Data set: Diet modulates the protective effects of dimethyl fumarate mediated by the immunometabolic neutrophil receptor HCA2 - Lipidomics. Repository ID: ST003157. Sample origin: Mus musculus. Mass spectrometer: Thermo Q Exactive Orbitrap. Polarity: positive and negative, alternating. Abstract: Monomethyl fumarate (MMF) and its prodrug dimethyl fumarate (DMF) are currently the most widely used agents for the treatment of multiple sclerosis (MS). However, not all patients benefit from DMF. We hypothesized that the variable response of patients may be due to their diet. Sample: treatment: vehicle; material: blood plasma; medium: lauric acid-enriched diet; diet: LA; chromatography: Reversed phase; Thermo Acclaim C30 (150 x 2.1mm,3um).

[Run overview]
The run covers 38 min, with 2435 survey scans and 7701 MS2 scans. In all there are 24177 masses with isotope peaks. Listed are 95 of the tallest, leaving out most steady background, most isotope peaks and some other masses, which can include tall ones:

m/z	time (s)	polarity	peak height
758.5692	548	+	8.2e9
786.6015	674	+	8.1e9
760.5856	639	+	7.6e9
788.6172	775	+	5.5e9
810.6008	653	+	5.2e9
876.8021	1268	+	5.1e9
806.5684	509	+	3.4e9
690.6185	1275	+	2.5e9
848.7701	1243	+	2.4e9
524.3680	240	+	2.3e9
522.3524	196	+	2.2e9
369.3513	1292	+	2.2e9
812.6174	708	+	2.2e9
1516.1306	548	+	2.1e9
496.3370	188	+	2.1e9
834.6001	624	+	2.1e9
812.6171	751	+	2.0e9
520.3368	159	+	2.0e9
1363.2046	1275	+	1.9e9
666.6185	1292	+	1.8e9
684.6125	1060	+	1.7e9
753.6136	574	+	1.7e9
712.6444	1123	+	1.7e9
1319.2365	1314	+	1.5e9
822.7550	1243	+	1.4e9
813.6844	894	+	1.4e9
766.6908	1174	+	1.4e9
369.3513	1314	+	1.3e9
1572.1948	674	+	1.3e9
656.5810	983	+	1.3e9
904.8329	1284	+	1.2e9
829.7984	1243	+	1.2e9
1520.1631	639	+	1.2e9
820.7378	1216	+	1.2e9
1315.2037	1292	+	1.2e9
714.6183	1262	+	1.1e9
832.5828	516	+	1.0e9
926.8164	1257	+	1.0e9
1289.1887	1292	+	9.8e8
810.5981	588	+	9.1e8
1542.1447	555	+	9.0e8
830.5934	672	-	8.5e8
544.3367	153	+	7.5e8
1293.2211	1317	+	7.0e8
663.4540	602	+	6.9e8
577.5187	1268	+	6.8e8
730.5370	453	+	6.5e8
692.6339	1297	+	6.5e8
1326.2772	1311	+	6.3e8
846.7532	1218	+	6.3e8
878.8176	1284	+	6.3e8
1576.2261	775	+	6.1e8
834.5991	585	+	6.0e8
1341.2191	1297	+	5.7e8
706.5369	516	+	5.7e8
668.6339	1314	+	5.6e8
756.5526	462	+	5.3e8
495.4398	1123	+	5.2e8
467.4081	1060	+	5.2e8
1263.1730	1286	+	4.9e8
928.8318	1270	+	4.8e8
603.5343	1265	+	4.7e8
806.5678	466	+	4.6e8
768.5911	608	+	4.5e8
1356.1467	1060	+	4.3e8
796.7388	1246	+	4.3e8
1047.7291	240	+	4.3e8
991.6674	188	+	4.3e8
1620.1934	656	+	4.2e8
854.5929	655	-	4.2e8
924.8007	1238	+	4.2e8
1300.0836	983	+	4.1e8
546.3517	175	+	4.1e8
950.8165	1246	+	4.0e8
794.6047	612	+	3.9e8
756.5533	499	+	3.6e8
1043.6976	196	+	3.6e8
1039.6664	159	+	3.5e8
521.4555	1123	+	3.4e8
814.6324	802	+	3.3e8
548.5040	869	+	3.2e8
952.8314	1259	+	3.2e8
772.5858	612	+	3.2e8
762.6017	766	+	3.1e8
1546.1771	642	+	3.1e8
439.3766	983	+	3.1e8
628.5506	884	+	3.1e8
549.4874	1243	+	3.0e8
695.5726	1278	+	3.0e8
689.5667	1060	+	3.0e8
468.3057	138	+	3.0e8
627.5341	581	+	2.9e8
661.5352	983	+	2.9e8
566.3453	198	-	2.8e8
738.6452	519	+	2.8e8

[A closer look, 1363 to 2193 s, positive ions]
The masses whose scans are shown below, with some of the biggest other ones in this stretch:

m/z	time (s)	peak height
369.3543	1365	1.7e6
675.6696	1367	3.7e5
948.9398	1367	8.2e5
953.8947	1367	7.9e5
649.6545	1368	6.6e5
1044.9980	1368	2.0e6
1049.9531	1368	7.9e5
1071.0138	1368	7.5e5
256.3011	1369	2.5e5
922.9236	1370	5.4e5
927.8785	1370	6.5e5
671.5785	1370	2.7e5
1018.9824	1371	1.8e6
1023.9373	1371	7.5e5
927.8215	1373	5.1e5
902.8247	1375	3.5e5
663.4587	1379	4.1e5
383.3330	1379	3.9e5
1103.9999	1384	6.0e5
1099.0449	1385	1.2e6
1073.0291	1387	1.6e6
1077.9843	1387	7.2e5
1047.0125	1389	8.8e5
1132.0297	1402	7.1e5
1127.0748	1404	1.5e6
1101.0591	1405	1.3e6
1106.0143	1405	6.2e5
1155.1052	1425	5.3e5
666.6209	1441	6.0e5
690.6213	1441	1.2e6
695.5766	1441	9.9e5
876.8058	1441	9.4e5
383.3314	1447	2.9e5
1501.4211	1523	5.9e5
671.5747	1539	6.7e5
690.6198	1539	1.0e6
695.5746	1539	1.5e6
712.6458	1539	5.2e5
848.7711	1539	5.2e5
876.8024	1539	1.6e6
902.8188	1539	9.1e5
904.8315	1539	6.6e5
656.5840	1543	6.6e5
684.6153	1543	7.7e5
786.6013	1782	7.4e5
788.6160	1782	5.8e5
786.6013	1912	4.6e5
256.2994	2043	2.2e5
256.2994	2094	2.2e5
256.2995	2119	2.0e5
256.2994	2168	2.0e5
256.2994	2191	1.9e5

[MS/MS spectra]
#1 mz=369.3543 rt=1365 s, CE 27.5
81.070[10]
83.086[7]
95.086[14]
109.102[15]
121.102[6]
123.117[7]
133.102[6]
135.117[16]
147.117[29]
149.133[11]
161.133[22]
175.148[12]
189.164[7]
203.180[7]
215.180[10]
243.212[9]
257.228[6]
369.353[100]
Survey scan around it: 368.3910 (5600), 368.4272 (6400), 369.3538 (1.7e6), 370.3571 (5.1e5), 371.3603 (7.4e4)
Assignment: The ion is C27H45+. This scan alone may not settle the call. (p = 0.93).
Peak formulas, by exact mass: 81.070 C6H9+ | 83.086 C6H11+ | 95.086 C7H11+ | 109.102 C8H13+ | 121.102 C9H13+ | 123.117 C9H15+ | 133.102 C10H13+ | 135.117 C10H15+ | 147.117 C11H15+ | 149.133 C11H17+ | 161.133 C12H17+ | 175.148 C13H19+ | 189.164 C14H21+ | 203.180 C15H23+ | 215.180 C16H23+ | 243.212 C18H27+ | 257.228 C19H29+ | 369.353 C27H45+ precursor

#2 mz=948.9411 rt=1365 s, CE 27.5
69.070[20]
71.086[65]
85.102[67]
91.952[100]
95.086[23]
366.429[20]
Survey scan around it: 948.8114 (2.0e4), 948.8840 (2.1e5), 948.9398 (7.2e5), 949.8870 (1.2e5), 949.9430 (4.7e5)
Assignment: Low-mass fragments fit 95.086 C7H11+, 85.102 C6H13+, 71.086 C5H11+, 69.070 C5H9+. No formula scored well. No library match.

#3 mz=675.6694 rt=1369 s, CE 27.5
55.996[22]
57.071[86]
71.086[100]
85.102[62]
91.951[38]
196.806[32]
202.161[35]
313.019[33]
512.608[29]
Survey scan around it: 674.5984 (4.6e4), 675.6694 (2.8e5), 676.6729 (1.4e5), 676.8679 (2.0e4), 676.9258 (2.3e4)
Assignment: Low-mass fragments fit 85.102 C6H13+, 71.086 C5H11+, 57.071 C4H9+. No formula scored well. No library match.

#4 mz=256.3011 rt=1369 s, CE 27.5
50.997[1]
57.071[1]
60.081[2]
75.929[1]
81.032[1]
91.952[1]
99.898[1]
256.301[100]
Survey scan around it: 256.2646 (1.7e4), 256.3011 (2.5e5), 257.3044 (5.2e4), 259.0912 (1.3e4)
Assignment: Best ion formula, uncertain: C17H38N+. This scan alone may not settle the call.

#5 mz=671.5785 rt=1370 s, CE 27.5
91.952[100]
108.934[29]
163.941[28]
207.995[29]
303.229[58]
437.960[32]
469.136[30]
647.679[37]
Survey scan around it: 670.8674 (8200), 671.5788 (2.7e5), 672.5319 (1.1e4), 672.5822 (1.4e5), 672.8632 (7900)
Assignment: Likely inorganic or metal-containing ion. (p = 0.65)

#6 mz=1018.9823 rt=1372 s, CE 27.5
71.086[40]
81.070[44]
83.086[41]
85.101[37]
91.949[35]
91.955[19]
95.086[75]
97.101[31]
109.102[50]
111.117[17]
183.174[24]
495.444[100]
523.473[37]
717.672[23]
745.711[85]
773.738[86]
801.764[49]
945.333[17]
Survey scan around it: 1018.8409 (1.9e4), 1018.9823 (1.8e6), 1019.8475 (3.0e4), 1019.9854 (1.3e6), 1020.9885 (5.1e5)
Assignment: Low-mass fragments fit 111.117 C8H15+, 109.102 C8H13+, 97.101 C7H13+, 95.086 C7H11+, 85.101 C6H13+, 83.086 C6H11+, 81.070 C6H9+, 71.086 C5H11+. No formula scored well. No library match.

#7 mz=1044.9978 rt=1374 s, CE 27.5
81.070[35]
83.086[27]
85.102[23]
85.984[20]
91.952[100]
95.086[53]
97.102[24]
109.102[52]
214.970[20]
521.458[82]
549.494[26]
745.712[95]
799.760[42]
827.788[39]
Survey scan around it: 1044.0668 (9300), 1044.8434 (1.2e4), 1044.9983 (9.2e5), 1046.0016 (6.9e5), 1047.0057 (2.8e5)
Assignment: Low-mass fragments fit 109.102 C8H13+, 97.102 C7H13+, 95.086 C7H11+, 85.102 C6H13+, 83.086 C6H11+, 81.070 C6H9+. No formula scored well. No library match.

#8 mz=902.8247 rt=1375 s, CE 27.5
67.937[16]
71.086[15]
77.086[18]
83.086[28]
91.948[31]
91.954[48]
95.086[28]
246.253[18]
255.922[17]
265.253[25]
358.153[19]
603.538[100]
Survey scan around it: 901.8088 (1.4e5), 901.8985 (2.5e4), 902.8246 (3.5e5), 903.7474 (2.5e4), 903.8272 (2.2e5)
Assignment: Ion C57H108NO6+, likely [M+NH4]+ of C57H104O6; structure open. (p = 0.88). Class: Glycerolipids. This scan alone may not settle the call.
Peak formulas, by exact mass: 71.086 C5H11+ | 83.086 C6H11+ | 95.086 C7H11+ | 265.253 C18H33O+ | 603.538 C39H71O4+

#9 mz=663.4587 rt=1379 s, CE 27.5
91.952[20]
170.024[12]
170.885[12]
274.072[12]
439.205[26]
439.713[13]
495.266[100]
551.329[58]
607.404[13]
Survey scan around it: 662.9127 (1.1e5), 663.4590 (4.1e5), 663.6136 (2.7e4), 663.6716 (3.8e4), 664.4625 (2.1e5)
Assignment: Likely Tris(2,4-di-tert-butylphenyl)phosphate, CC(C)(C)c1ccc(OP(=O)(Oc2ccc(C(C)(C)C)cc2C(C)(C)C)Oc2ccc(C(C)(C)C)cc2C(C)(C)C)c(C(C)(C)C)c1 or a close isomer (C42H63O4P, [M+H]+). (p = 0.85).
Peak formulas, by exact mass: 439.205 C26H32O4P+ | 495.266 C30H40O4P+ | 551.329 C34H48O4P+
Ranked candidates for C42H63O4P [M+H]+: Tris(2,4-di-tert-butylphenyl)phosphate, CC(C)(C)c1ccc(OP(=O)(Oc2ccc(C(C)(C)C)cc2C(C)(C)C)Oc2ccc(C(C)(C)C)cc2C(C)(C)C)c(C(C)(C)C)c1, p=0.37 | tris(3,5-ditert-butylphenyl) phosphate, CC(C)(C)c1cc(OP(=O)(Oc2cc(C(C)(C)C)cc(C(C)(C)C)c2)Oc2cc(C(C)(C)C)cc(C(C)(C)C)c2)cc(C(C)(C)C)c1, p=0.04 | none of these, p=0.59

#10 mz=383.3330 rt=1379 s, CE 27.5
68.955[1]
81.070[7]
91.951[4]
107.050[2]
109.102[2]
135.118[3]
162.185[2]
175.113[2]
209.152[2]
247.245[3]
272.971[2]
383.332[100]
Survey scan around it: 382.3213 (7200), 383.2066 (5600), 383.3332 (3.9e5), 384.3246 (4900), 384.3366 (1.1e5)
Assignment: Ion C27H43O+, likely [M+H]+ of C27H42O; structure open. This scan alone may not settle the call. (p = 0.79).
Peak formulas, by exact mass: 81.070 C6H9+ | 107.050 C7H7O+ | 109.102 C8H13+ | 135.118 C10H15+ | 175.113 C12H15O+ | 247.245 C18H31+ | 383.332 C27H43O+ precursor
Ranked candidates for C27H42O [M+H]+: 3,5-cholestadien-7-one, CC(C)CCCC(C)C1CCC2C3C(=O)C=C4C=CCCC4(C)C3CCC12C, p=0.15 | CC(C)CCCC(C)C1CCC2C3=CC(=O)C45CC4CCC5(C)C3CCC21C, p=0.07 | CC(C)CCCC(C)C1CCC2C3=CC=C4CC(=O)CCC4(C)C3CCC21C, p=0.06 | CC(C)CCCC(C)C1CCC2C3=CC(=O)C4CC=CCC4(C)C3CCC21C, p=0.04 | CC(C)CCCC(C)C1CCC2C3C(C=O)=C4C=CCCC4(C)C3CCC12C, p=0.04 | none of these, p=0.64

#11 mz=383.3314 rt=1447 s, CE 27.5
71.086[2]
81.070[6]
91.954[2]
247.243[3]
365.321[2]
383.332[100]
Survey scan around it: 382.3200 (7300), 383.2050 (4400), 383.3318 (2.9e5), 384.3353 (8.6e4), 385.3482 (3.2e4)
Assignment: The ion is C27H43O+. (p = 1.00).
Peak formulas, by exact mass: 71.086 C5H11+ | 81.070 C6H9+ | 247.243 C18H31+ | 365.321 C27H41+ | 383.332 C27H43O+ precursor

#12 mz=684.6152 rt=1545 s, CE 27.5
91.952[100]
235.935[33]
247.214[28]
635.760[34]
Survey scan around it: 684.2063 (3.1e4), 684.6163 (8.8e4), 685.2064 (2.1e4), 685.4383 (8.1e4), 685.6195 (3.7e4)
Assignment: Likely inorganic or metal-containing ion. (p = 0.65)

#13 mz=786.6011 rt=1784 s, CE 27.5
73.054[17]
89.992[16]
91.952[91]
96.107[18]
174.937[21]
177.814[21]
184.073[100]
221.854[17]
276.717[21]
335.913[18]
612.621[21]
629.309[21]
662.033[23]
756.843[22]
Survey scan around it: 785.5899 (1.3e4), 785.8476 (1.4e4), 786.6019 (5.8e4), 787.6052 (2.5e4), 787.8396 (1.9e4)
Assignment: [M+H]+ of PC 36:2, C44H84NO8P (rule-based lipid annotation).
Peak formulas, by exact mass: 184.073 C5H15NO4P+

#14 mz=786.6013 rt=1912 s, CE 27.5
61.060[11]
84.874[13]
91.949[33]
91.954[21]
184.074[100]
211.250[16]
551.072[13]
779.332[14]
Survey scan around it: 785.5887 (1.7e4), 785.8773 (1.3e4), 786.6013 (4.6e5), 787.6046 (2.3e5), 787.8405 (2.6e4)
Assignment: phosphatidylcholine; PC 36:2; C44H84NO8P; [M+H]+. Only the total of carbons and double bonds is known.
Peak formulas, by exact mass: 184.074 C5H15NO4P+

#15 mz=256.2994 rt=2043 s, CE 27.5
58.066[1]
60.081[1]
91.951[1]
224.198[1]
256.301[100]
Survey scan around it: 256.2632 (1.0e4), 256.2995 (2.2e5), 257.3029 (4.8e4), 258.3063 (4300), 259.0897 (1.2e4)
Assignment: [M]+ of C17H38N: Trimethyltetradecylammonium, CCCCCCCCCCCCCC[N+](C)(C)C, or an isomer much like it. (p = 0.92).
Peak formulas, by exact mass: 58.066 C3H8N+ | 60.081 C3H10N+ | 256.301 C17H38N+ precursor

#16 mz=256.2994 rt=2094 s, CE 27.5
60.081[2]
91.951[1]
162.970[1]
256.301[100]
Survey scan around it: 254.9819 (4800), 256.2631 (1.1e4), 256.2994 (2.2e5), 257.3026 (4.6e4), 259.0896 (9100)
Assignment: The ion is C17H38N+. (p = 0.92).
Peak formulas, by exact mass: 60.081 C3H10N+ | 256.301 C17H38N+ precursor
Ranked candidates for C17H38N [M]+: Trimethyltetradecylammonium, CCCCCCCCCCCCCC[N+](C)(C)C, p=0.41 | none of these, p=0.59

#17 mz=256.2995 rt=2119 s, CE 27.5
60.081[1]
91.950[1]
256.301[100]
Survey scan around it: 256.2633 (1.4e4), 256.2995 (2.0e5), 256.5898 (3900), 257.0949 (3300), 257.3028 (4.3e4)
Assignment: [M]+ of C17H38N: Trimethyltetradecylammonium, CCCCCCCCCCCCCC[N+](C)(C)C, or an isomer much like it. (p = 0.92).
Peak formulas, by exact mass: 60.081 C3H10N+ | 256.301 C17H38N+ precursor

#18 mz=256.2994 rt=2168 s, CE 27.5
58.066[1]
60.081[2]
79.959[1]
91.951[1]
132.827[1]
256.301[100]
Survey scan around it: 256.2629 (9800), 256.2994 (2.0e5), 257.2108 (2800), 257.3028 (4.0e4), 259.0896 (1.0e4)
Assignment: The ion is C17H38N+. (p = 0.92).
Peak formulas, by exact mass: 58.066 C3H8N+ | 60.081 C3H10N+ | 256.301 C17H38N+ precursor
Ranked candidates for C17H38N [M]+: Trimethyltetradecylammonium, CCCCCCCCCCCCCC[N+](C)(C)C, p=0.48 | none of these, p=0.52

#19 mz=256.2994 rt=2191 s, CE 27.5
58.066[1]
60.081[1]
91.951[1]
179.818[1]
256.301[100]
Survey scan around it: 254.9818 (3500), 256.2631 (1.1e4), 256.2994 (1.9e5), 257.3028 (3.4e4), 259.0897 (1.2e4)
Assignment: [M]+ of C17H38N: Trimethyltetradecylammonium, CCCCCCCCCCCCCC[N+](C)(C)C, or an isomer much like it. (p = 0.91).
Peak formulas, by exact mass: 58.066 C3H8N+ | 60.081 C3H10N+ | 256.301 C17H38N+ precursor

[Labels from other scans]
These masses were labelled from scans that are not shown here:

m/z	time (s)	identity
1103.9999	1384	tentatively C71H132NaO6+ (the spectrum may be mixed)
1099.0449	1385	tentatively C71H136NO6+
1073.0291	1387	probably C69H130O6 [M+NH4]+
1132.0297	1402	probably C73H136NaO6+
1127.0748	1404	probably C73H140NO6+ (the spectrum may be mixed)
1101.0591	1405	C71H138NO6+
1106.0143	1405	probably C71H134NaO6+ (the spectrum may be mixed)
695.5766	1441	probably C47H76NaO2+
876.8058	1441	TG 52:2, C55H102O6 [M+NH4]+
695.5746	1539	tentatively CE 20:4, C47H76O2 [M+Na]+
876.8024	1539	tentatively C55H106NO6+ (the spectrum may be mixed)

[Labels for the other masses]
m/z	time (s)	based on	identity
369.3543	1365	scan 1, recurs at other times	probably C27H45+ (perhaps background, or a peak's tail)
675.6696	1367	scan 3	unknown
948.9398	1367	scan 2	unknown
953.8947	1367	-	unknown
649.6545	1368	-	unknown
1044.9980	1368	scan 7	unknown
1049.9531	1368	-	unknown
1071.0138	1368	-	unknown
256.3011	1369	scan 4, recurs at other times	tentatively C17H38N+ (perhaps background, or a peak's tail)
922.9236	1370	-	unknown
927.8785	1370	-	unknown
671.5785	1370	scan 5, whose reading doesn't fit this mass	unknown
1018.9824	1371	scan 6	unknown
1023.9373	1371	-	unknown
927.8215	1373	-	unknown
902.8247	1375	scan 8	probably C57H104O6 [M+NH4]+
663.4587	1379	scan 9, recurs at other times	likely Tris(2,4-di-tert-butylphenyl)phosphate or an isomer, C42H63O4P [M+H]+, usually a lab contaminant (perhaps background, or a peak's tail)
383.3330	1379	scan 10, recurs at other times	probably C27H42O [M+H]+ (perhaps background, or a peak's tail)
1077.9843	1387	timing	probably [M+Na]+ of the molecule that gives 1073.0291 (C69H130O6)
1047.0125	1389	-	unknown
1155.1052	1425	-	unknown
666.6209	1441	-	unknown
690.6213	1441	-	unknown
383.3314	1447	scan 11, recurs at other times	C27H43O+ (perhaps background, or a peak's tail)
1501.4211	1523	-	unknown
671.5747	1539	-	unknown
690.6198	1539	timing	probably [M+NH4]+ of the molecule that gives 695.5746 (tentatively CE 20:4)
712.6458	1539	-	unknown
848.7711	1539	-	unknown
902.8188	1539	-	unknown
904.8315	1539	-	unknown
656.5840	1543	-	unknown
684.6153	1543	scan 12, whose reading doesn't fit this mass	unknown
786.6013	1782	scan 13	PC 36:2, C44H84NO8P [M+H]+
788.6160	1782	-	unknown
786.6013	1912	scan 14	PC 36:2, C44H84NO8P [M+H]+
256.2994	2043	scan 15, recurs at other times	Trimethyltetradecylammonium or an isomer, C17H38N [M]+, usually a lab contaminant (perhaps background, or a peak's tail)
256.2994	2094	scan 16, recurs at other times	C17H38N+ (perhaps background, or a peak's tail)
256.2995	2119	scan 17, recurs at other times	Trimethyltetradecylammonium or an isomer, C17H38N [M]+, usually a lab contaminant (perhaps background, or a peak's tail)
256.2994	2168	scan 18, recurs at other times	C17H38N+ (perhaps background, or a peak's tail)
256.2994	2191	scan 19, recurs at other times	Trimethyltetradecylammonium or an isomer, C17H38N [M]+, usually a lab contaminant (perhaps background, or a peak's tail)

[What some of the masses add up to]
- At 1387 s, 2 masses probably come from one molecule, C69H130O6: 1073.0291 [M+NH4]+ and 1077.9843 [M+Na]+.
- At 1539 s, 2 masses probably come from one molecule, tentatively CE 20:4 (C47H76O2): 695.5746 [M+Na]+ and 690.6198 [M+NH4]+.